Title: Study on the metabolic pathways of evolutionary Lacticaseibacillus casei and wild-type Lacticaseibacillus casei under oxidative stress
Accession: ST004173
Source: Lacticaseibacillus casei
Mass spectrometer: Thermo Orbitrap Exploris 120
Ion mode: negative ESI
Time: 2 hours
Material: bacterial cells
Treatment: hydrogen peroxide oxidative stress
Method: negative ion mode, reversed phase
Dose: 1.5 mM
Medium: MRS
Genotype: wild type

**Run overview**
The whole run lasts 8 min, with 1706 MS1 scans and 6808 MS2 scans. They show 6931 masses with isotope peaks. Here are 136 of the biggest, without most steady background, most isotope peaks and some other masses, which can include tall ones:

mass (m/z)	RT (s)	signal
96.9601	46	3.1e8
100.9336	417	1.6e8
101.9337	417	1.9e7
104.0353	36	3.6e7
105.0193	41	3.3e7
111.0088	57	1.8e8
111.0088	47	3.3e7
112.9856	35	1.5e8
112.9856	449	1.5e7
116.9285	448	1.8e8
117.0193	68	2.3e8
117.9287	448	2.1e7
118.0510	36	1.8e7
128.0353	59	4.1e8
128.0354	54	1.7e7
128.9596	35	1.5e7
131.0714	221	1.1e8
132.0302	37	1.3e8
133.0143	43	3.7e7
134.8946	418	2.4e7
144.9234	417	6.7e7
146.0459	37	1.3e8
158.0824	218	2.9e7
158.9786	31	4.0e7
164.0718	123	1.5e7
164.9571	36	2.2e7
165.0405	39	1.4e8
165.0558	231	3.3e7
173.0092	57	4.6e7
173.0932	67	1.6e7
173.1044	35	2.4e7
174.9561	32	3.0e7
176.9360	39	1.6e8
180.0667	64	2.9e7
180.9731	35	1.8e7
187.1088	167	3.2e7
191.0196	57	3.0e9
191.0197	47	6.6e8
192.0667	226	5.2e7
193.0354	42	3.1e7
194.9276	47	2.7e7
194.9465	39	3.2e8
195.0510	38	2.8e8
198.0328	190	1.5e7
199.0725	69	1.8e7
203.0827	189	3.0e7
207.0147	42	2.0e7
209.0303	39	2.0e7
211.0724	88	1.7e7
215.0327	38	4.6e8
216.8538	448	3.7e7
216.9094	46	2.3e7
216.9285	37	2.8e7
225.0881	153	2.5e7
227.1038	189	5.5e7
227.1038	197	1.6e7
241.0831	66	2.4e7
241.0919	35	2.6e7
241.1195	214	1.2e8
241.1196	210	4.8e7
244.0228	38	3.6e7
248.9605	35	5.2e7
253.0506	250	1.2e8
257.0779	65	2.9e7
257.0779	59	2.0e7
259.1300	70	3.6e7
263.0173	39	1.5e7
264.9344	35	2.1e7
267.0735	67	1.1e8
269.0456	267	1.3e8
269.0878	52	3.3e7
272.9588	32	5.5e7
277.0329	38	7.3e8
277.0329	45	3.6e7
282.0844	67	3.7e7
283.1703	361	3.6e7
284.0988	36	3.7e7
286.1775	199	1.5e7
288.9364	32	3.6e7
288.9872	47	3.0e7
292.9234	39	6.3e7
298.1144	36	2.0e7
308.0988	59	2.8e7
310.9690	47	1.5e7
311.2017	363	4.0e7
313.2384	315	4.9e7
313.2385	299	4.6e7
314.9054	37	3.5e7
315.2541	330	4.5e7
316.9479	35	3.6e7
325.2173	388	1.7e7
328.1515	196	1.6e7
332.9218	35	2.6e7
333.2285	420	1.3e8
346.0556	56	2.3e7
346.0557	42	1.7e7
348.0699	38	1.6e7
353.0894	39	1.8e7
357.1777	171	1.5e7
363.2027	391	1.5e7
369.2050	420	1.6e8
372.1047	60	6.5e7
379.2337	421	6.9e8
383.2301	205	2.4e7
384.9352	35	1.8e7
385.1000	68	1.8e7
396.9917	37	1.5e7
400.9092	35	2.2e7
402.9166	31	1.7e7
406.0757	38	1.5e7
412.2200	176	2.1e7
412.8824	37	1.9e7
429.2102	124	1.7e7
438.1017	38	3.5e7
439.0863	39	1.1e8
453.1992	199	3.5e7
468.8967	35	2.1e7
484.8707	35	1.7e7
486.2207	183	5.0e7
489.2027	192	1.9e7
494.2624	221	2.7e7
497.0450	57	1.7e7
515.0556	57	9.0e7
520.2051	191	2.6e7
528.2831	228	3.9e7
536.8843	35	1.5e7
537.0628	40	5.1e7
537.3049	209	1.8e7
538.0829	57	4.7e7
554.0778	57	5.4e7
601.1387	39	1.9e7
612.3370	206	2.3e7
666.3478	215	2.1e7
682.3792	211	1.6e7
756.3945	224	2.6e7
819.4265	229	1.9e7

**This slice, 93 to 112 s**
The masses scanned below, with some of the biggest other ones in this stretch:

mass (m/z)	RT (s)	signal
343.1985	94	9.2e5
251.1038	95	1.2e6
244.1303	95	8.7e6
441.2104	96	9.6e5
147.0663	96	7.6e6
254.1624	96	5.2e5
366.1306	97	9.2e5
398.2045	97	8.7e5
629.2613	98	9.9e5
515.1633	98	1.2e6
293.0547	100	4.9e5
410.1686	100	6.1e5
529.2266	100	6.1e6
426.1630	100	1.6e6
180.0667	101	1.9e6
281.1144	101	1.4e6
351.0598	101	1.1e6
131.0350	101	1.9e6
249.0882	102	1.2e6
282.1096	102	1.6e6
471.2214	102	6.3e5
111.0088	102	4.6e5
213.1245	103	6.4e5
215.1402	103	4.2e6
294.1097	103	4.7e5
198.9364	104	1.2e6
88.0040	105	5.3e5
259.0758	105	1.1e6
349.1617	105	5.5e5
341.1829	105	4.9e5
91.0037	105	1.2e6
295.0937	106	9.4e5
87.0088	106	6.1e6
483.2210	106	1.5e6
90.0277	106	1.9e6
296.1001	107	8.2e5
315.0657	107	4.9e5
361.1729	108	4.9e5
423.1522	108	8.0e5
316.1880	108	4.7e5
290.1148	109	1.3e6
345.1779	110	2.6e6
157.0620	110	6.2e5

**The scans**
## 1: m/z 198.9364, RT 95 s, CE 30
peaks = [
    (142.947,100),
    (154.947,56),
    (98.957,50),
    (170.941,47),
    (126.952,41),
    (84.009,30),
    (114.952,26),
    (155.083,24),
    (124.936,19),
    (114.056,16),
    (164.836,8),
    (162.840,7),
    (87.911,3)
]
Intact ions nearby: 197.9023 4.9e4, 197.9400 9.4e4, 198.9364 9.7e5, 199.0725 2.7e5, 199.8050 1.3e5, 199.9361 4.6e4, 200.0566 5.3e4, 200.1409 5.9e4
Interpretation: Reads as inorganic or metal-containing ion. Estimated probability 0.80.

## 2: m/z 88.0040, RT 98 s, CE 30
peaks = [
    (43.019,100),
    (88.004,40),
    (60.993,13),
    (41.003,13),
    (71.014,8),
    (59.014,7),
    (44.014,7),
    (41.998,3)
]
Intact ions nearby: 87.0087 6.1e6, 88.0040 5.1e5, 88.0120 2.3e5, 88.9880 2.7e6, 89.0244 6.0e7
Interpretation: The ion is C2H2NO3-. Some main peaks are unassigned, so the spectrum may be mixed.

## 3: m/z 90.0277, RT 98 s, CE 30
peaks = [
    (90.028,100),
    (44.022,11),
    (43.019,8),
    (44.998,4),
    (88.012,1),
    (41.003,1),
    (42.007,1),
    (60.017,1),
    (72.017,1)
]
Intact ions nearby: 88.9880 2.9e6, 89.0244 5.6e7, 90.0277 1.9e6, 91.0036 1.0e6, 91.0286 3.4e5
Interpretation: The ion is C3H5O3-. The selected precursor is its M+1 isotope peak. Estimated probability 0.98.

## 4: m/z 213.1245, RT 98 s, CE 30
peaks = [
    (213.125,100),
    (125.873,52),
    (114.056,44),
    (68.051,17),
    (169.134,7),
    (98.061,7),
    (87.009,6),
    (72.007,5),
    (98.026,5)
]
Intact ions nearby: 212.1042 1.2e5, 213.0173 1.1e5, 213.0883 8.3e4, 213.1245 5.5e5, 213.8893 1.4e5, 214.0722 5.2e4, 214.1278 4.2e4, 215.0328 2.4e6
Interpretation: The ion is C10H17N2O3-. Estimated probability 0.99. Class: Carboxylic acids and derivatives.
Peak formulas, by exact mass:
  68.051 C4H6N-
  87.009 C3H3O3-
  98.026 C4H4NO2-
  98.061 C5H8NO-
  114.056 C5H8NO2-
  169.134 C9H17N2O-
  213.125 precursor

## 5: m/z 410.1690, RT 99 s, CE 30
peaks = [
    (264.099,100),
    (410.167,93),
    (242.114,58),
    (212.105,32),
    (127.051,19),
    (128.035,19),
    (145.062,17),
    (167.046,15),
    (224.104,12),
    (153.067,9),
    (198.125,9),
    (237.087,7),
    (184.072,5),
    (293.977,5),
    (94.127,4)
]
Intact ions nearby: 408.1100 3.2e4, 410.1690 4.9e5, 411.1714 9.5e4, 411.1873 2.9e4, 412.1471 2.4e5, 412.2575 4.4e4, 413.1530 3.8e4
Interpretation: Likely formula C17H25N5O7 ([M-H]-, ion C17H24N5O7-). Estimated probability 0.98. Class: Polypeptides.
Peak formulas, by exact mass:
  127.051 C5H7N2O2-
  128.035 C5H6NO3-
  145.062 C5H9N2O3-
  153.067 C7H9N2O2-
  167.046 C7H7N2O3-
  198.125 C9H16N3O2-
  212.105 C9H14N3O3-
  224.104 C10H14N3O3-
  242.114 C10H16N3O4-
  264.099 C12H14N3O4-
  410.167 precursor
Structure candidates for C17H25N5O7 [M-H]-, most likely first:
  NC(=O)CCC(NC(=O)C1CCCN1C(=O)CNC(=O)C1CCC(=O)N1)C(=O)O (in silico), p=0.20
  not listed, p=0.80

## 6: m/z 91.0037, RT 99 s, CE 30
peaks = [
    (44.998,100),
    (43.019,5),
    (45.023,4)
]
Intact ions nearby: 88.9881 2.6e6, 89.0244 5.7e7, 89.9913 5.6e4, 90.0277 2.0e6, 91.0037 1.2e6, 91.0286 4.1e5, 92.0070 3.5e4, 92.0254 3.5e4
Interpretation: The ion is C2H3O4-. A better scan would help confirm this. Estimated probability 0.93.
Peak formulas, by exact mass:
  44.998 CHO2-

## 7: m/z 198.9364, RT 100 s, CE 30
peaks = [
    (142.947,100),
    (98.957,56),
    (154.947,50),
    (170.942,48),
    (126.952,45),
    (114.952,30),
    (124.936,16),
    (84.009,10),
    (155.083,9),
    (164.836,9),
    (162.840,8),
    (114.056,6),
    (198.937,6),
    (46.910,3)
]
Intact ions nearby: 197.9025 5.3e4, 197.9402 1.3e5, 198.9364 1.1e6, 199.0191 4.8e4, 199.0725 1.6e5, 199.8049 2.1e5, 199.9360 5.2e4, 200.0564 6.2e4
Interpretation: Reads as inorganic or metal-containing ion. Estimated probability 0.80.

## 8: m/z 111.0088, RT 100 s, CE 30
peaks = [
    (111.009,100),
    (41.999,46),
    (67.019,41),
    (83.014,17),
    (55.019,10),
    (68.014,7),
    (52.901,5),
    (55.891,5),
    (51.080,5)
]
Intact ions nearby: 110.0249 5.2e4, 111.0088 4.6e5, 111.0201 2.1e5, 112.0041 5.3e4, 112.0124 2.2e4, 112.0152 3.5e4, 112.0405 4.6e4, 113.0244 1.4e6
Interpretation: The ion is C5H3O3-. Possibly formed in the source. Estimated probability 1.00.
Peak formulas, by exact mass:
  55.019 C3H3O-
  67.019 C4H3O-
  83.014 C4H3O2-
  111.009 precursor

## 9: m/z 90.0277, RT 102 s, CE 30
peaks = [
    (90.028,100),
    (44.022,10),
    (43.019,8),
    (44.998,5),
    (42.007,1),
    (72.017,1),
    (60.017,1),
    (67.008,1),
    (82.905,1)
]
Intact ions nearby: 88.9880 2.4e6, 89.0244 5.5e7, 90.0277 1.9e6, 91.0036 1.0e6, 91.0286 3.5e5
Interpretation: The ion is C3H5O3-. The selected precursor is its M+1 isotope peak. Estimated probability 0.98.

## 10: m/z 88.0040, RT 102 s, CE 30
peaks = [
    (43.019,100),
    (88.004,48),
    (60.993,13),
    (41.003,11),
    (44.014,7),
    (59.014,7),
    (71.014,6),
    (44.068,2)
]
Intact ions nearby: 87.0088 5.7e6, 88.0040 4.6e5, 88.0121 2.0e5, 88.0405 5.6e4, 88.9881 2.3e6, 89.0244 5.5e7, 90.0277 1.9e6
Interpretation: Mass differences fit HCN to 60.993. Low-mass fragments fit 41.003 C2HO-.

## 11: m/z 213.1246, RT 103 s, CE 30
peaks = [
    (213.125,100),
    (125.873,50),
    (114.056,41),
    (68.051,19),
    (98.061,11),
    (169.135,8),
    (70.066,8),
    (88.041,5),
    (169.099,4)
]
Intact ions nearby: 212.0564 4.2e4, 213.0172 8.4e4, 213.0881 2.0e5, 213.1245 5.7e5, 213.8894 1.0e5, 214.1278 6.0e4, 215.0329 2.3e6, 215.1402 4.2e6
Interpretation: The ion is C10H17N2O3-. Estimated probability 0.99. Class: Carboxylic acids and derivatives. Possibly formed in the source.
Peak formulas, by exact mass:
  68.051 C4H6N-
  70.066 C4H8N-
  88.041 C3H6NO2-
  98.061 C5H8NO-
  114.056 C5H8NO2-
  169.099 C8H13N2O2-
  169.135 C9H17N2O-
  213.125 precursor

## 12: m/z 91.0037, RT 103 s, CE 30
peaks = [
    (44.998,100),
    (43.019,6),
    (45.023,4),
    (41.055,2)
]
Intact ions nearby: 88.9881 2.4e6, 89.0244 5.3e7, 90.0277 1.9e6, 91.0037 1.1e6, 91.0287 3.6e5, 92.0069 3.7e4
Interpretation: The ion is C2H3O4-. A better scan would help confirm this. Estimated probability 0.93.
Peak formulas, by exact mass:
  44.998 CHO2-

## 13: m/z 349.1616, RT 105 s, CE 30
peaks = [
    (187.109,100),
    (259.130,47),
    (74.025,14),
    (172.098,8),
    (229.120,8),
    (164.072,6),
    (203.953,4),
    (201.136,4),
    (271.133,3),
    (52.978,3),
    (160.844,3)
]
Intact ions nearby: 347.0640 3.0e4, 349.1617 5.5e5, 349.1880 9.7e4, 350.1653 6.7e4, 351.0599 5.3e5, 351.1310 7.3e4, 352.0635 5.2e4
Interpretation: The ion is C14H25N2O8-. Estimated probability 1.00. Class: Carboxylic acids and derivatives.
Peak formulas, by exact mass:
  74.025 C2H4NO2-
  164.072 C9H10NO2-
  172.098 C8H14NO3-
  187.109 C8H15N2O3-
  229.120 C10H17N2O4-
  259.130 C11H19N2O5-

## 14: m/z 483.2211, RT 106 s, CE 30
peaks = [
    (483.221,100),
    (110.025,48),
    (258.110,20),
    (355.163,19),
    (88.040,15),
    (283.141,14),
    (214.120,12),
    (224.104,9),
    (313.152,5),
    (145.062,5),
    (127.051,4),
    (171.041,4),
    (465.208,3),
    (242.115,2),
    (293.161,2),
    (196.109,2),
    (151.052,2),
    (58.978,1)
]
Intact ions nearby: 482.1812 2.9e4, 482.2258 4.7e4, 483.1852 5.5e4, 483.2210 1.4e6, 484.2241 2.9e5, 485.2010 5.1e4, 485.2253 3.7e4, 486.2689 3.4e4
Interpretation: Likely formula C20H32N6O8 ([M-H]-, ion C20H31N6O8-). Estimated probability 0.98. Class: Polypeptides.
Peak formulas, by exact mass:
  88.040 C3H6NO2-
  110.025 C5H4NO2-
  127.051 C5H7N2O2-
  145.062 C5H9N2O3-
  171.041 C6H7N2O4-
  214.120 C9H16N3O3-
  224.104 C10H14N3O3-
  242.115 C10H16N3O4-
  258.110 C10H16N3O5-
  283.141 C12H19N4O4-
  313.152 C13H21N4O5-
  355.163 C15H23N4O6-
  483.221 precursor

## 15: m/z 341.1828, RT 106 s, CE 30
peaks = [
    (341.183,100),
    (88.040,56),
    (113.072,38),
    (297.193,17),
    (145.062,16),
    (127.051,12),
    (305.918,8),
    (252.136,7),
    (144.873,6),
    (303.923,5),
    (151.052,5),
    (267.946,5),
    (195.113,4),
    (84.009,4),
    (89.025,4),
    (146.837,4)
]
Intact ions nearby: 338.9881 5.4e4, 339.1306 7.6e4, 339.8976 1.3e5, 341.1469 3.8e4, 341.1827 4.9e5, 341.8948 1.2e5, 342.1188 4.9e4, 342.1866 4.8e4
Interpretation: Likely formula C15H26N4O5 ([M-H]-, ion C15H25N4O5-). Estimated probability 0.98. Class: Polypeptides.
Peak formulas, by exact mass:
  84.009 C3H2NO2-
  88.040 C3H6NO2-
  89.025 C3H5O3-
  113.072 C5H9N2O-
  127.051 C5H7N2O2-
  145.062 C5H9N2O3-
  151.052 C7H7N2O2-
  195.113 C10H15N2O2-
  297.193 C14H25N4O3-
  341.183 precursor
Structure candidates for C15H26N4O5 [M-H]-, most likely first:
  CC(NC(=O)CNC(=O)C(NC(=O)C1CCCN1)C(C)C)C(=O)O (in silico), p=0.18
  not listed, p=0.82

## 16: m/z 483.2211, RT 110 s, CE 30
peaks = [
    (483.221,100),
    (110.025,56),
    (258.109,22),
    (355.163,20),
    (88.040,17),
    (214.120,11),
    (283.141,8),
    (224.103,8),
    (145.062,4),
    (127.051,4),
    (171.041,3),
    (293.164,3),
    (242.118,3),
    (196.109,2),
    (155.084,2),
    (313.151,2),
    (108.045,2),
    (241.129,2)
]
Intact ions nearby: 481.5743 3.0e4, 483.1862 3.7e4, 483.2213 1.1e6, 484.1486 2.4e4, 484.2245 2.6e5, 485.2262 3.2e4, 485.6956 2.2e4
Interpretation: Likely formula C20H32N6O8 ([M-H]-, ion C20H31N6O8-). Estimated probability 0.98. Class: Polypeptides.
Peak formulas, by exact mass:
  88.040 C3H6NO2-
  110.025 C5H4NO2-
  127.051 C5H7N2O2-
  145.062 C5H9N2O3-
  171.041 C6H7N2O4-
  214.120 C9H16N3O3-
  224.103 C10H14N3O3-
  258.109 C10H16N3O5-
  355.163 C15H23N4O6-
  483.221 precursor

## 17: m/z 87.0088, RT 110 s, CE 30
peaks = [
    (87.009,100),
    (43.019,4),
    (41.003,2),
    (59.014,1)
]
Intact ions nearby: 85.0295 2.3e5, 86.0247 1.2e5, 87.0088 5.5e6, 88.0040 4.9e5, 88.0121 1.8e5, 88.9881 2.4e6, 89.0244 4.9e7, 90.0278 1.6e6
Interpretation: The ion is C3H3O3-. Estimated probability 1.00.
Peak formulas, by exact mass:
  41.003 C2HO-
  43.019 C2H3O-
  59.014 C2H3O2-
  87.009 precursor

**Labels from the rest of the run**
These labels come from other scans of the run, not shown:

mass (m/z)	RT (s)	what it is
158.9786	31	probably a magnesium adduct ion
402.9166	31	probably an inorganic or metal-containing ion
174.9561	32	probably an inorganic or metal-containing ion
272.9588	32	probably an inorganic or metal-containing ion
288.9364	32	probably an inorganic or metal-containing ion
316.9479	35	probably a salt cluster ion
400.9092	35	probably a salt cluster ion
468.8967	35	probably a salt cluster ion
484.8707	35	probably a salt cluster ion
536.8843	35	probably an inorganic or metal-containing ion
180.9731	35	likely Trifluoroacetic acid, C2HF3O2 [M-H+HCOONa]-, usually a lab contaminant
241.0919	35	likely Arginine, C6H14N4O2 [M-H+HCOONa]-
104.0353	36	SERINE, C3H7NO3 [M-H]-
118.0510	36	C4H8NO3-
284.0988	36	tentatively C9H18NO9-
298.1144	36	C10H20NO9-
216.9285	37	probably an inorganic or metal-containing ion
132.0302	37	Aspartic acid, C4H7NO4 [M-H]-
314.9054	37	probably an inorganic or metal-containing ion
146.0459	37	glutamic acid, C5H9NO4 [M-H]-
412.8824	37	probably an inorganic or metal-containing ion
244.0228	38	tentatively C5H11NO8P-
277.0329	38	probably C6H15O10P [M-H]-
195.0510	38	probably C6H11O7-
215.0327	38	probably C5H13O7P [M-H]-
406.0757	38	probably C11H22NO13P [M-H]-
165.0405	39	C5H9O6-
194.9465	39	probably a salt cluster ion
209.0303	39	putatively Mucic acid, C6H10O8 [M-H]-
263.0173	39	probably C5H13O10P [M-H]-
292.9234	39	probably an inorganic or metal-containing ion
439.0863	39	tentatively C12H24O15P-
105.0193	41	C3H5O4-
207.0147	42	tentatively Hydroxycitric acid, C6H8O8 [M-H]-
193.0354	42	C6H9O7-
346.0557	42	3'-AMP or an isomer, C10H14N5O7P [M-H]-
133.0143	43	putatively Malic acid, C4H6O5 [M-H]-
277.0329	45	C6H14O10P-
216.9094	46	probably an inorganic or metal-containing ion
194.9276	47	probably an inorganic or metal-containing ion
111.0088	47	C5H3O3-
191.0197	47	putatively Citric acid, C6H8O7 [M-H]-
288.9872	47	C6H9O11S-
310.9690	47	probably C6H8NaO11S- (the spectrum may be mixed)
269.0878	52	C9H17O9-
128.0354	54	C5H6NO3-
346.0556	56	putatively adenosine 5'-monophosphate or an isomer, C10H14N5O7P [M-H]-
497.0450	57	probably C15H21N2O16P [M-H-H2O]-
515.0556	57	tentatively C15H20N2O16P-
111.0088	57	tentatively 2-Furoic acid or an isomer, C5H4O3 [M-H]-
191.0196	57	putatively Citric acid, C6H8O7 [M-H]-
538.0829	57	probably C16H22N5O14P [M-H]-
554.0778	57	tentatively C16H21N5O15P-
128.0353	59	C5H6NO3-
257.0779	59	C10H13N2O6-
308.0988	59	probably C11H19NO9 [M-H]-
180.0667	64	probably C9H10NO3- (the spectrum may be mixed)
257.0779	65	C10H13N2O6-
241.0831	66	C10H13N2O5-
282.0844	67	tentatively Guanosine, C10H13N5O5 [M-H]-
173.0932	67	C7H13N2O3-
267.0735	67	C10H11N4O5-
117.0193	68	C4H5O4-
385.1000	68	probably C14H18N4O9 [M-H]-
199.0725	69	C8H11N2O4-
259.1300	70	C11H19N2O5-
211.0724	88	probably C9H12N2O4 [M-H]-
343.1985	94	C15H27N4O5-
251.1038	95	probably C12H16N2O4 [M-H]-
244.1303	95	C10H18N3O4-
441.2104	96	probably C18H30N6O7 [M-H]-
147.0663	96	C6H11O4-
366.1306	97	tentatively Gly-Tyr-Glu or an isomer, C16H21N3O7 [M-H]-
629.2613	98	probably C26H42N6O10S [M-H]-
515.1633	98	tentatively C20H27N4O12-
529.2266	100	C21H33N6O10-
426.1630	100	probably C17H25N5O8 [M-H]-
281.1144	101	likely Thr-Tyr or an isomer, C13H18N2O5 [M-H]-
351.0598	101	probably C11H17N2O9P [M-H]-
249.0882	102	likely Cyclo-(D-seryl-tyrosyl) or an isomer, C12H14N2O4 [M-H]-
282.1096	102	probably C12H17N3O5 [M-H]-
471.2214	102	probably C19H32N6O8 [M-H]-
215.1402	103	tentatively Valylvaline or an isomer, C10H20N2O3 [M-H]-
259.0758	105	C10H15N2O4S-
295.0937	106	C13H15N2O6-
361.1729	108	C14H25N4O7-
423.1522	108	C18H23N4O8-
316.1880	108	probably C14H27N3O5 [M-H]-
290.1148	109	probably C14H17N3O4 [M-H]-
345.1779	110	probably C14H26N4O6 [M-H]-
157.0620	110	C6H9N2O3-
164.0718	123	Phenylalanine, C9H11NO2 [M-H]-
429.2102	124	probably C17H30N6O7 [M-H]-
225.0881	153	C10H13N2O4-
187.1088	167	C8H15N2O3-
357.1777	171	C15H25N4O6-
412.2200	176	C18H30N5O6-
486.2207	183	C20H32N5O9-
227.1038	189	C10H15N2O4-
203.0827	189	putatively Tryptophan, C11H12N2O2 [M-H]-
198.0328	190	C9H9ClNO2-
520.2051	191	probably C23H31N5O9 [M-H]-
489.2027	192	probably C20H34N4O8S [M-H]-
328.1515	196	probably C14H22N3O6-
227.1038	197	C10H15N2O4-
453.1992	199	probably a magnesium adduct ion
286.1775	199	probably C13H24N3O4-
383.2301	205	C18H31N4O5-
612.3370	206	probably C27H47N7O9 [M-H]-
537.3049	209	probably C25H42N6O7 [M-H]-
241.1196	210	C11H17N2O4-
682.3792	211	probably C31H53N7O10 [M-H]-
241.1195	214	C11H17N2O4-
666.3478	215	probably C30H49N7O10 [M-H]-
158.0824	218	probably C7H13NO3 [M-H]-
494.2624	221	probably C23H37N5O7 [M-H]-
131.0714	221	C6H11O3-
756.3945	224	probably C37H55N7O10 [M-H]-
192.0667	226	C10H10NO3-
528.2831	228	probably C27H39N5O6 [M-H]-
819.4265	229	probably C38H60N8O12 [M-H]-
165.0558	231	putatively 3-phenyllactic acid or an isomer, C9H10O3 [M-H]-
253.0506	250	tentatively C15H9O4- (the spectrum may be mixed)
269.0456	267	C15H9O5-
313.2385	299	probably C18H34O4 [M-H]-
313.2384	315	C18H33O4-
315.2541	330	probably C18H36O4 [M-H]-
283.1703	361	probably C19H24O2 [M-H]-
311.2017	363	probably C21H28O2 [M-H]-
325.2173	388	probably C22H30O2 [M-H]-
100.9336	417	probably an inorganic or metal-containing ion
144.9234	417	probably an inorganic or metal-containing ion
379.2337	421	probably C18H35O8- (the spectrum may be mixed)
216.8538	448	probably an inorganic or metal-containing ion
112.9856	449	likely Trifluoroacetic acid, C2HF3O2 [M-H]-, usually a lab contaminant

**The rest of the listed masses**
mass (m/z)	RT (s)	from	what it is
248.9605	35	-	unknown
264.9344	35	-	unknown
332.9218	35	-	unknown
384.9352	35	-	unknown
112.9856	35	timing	probably [M-H]- of the molecule that gives 180.9731 (likely Trifluoroacetic acid), usually a lab contaminant
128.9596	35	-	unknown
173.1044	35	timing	probably [M-H]- of the molecule that gives 241.0919 (likely Arginine)
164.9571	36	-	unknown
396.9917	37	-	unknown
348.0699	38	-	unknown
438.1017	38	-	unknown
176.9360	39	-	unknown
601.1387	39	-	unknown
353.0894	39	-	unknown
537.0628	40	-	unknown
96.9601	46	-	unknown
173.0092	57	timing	probably [M-H-H2O]- of the molecule that gives 191.0196 (putatively Citric acid)
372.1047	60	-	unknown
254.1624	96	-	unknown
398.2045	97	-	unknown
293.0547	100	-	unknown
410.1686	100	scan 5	probably C17H25N5O7 [M-H]-
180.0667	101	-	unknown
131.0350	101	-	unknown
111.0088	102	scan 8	C5H3O3-
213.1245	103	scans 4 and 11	C10H17N2O3-
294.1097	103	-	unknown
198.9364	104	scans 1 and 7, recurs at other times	probably an inorganic or metal-containing ion (perhaps background, or a peak's tail)
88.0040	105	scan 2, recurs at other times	probably C2H2NO3- (the spectrum may be mixed) (perhaps background, or a peak's tail)
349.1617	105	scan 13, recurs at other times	C14H25N2O8- (perhaps background, or a peak's tail)
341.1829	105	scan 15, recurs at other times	probably C15H26N4O5 [M-H]- (perhaps background, or a peak's tail)
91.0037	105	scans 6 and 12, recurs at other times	probably C2H3O4- (perhaps background, or a peak's tail)
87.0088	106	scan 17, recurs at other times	C3H3O3- (perhaps background, or a peak's tail)
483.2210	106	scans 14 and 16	probably C20H32N6O8 [M-H]-
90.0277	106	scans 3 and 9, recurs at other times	perhaps an isotope peak of C3H5O3- (perhaps background, or a peak's tail)
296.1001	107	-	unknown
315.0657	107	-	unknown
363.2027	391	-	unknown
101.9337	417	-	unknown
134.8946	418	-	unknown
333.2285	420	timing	probably [M-H]- of the molecule that gives 379.2337 (C17H34O6)
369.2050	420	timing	probably [M+Cl]- of the molecule that gives 379.2337 (C17H34O6)
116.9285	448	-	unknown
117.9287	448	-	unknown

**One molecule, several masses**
- At 35 s, 2 masses probably come from one molecule, likely Trifluoroacetic acid (C2HF3O2), usually a lab contaminant: 180.9731 [M-H+HCOONa]- and 112.9856 [M-H]-.
- At 35 s, 2 masses probably come from one molecule, likely Arginine (C6H14N4O2): 241.0919 [M-H+HCOONa]- and 173.1044 [M-H]-.
- At 57 s, 2 masses probably come from one molecule, putatively Citric acid (C6H8O7): 191.0196 [M-H]- and 173.0092 [M-H-H2O]-.
- At 421 s, 3 masses probably come from one molecule, C17H34O6: 379.2337 [M+HCOO]-, 333.2285 [M-H]- and 369.2050 [M+Cl]-.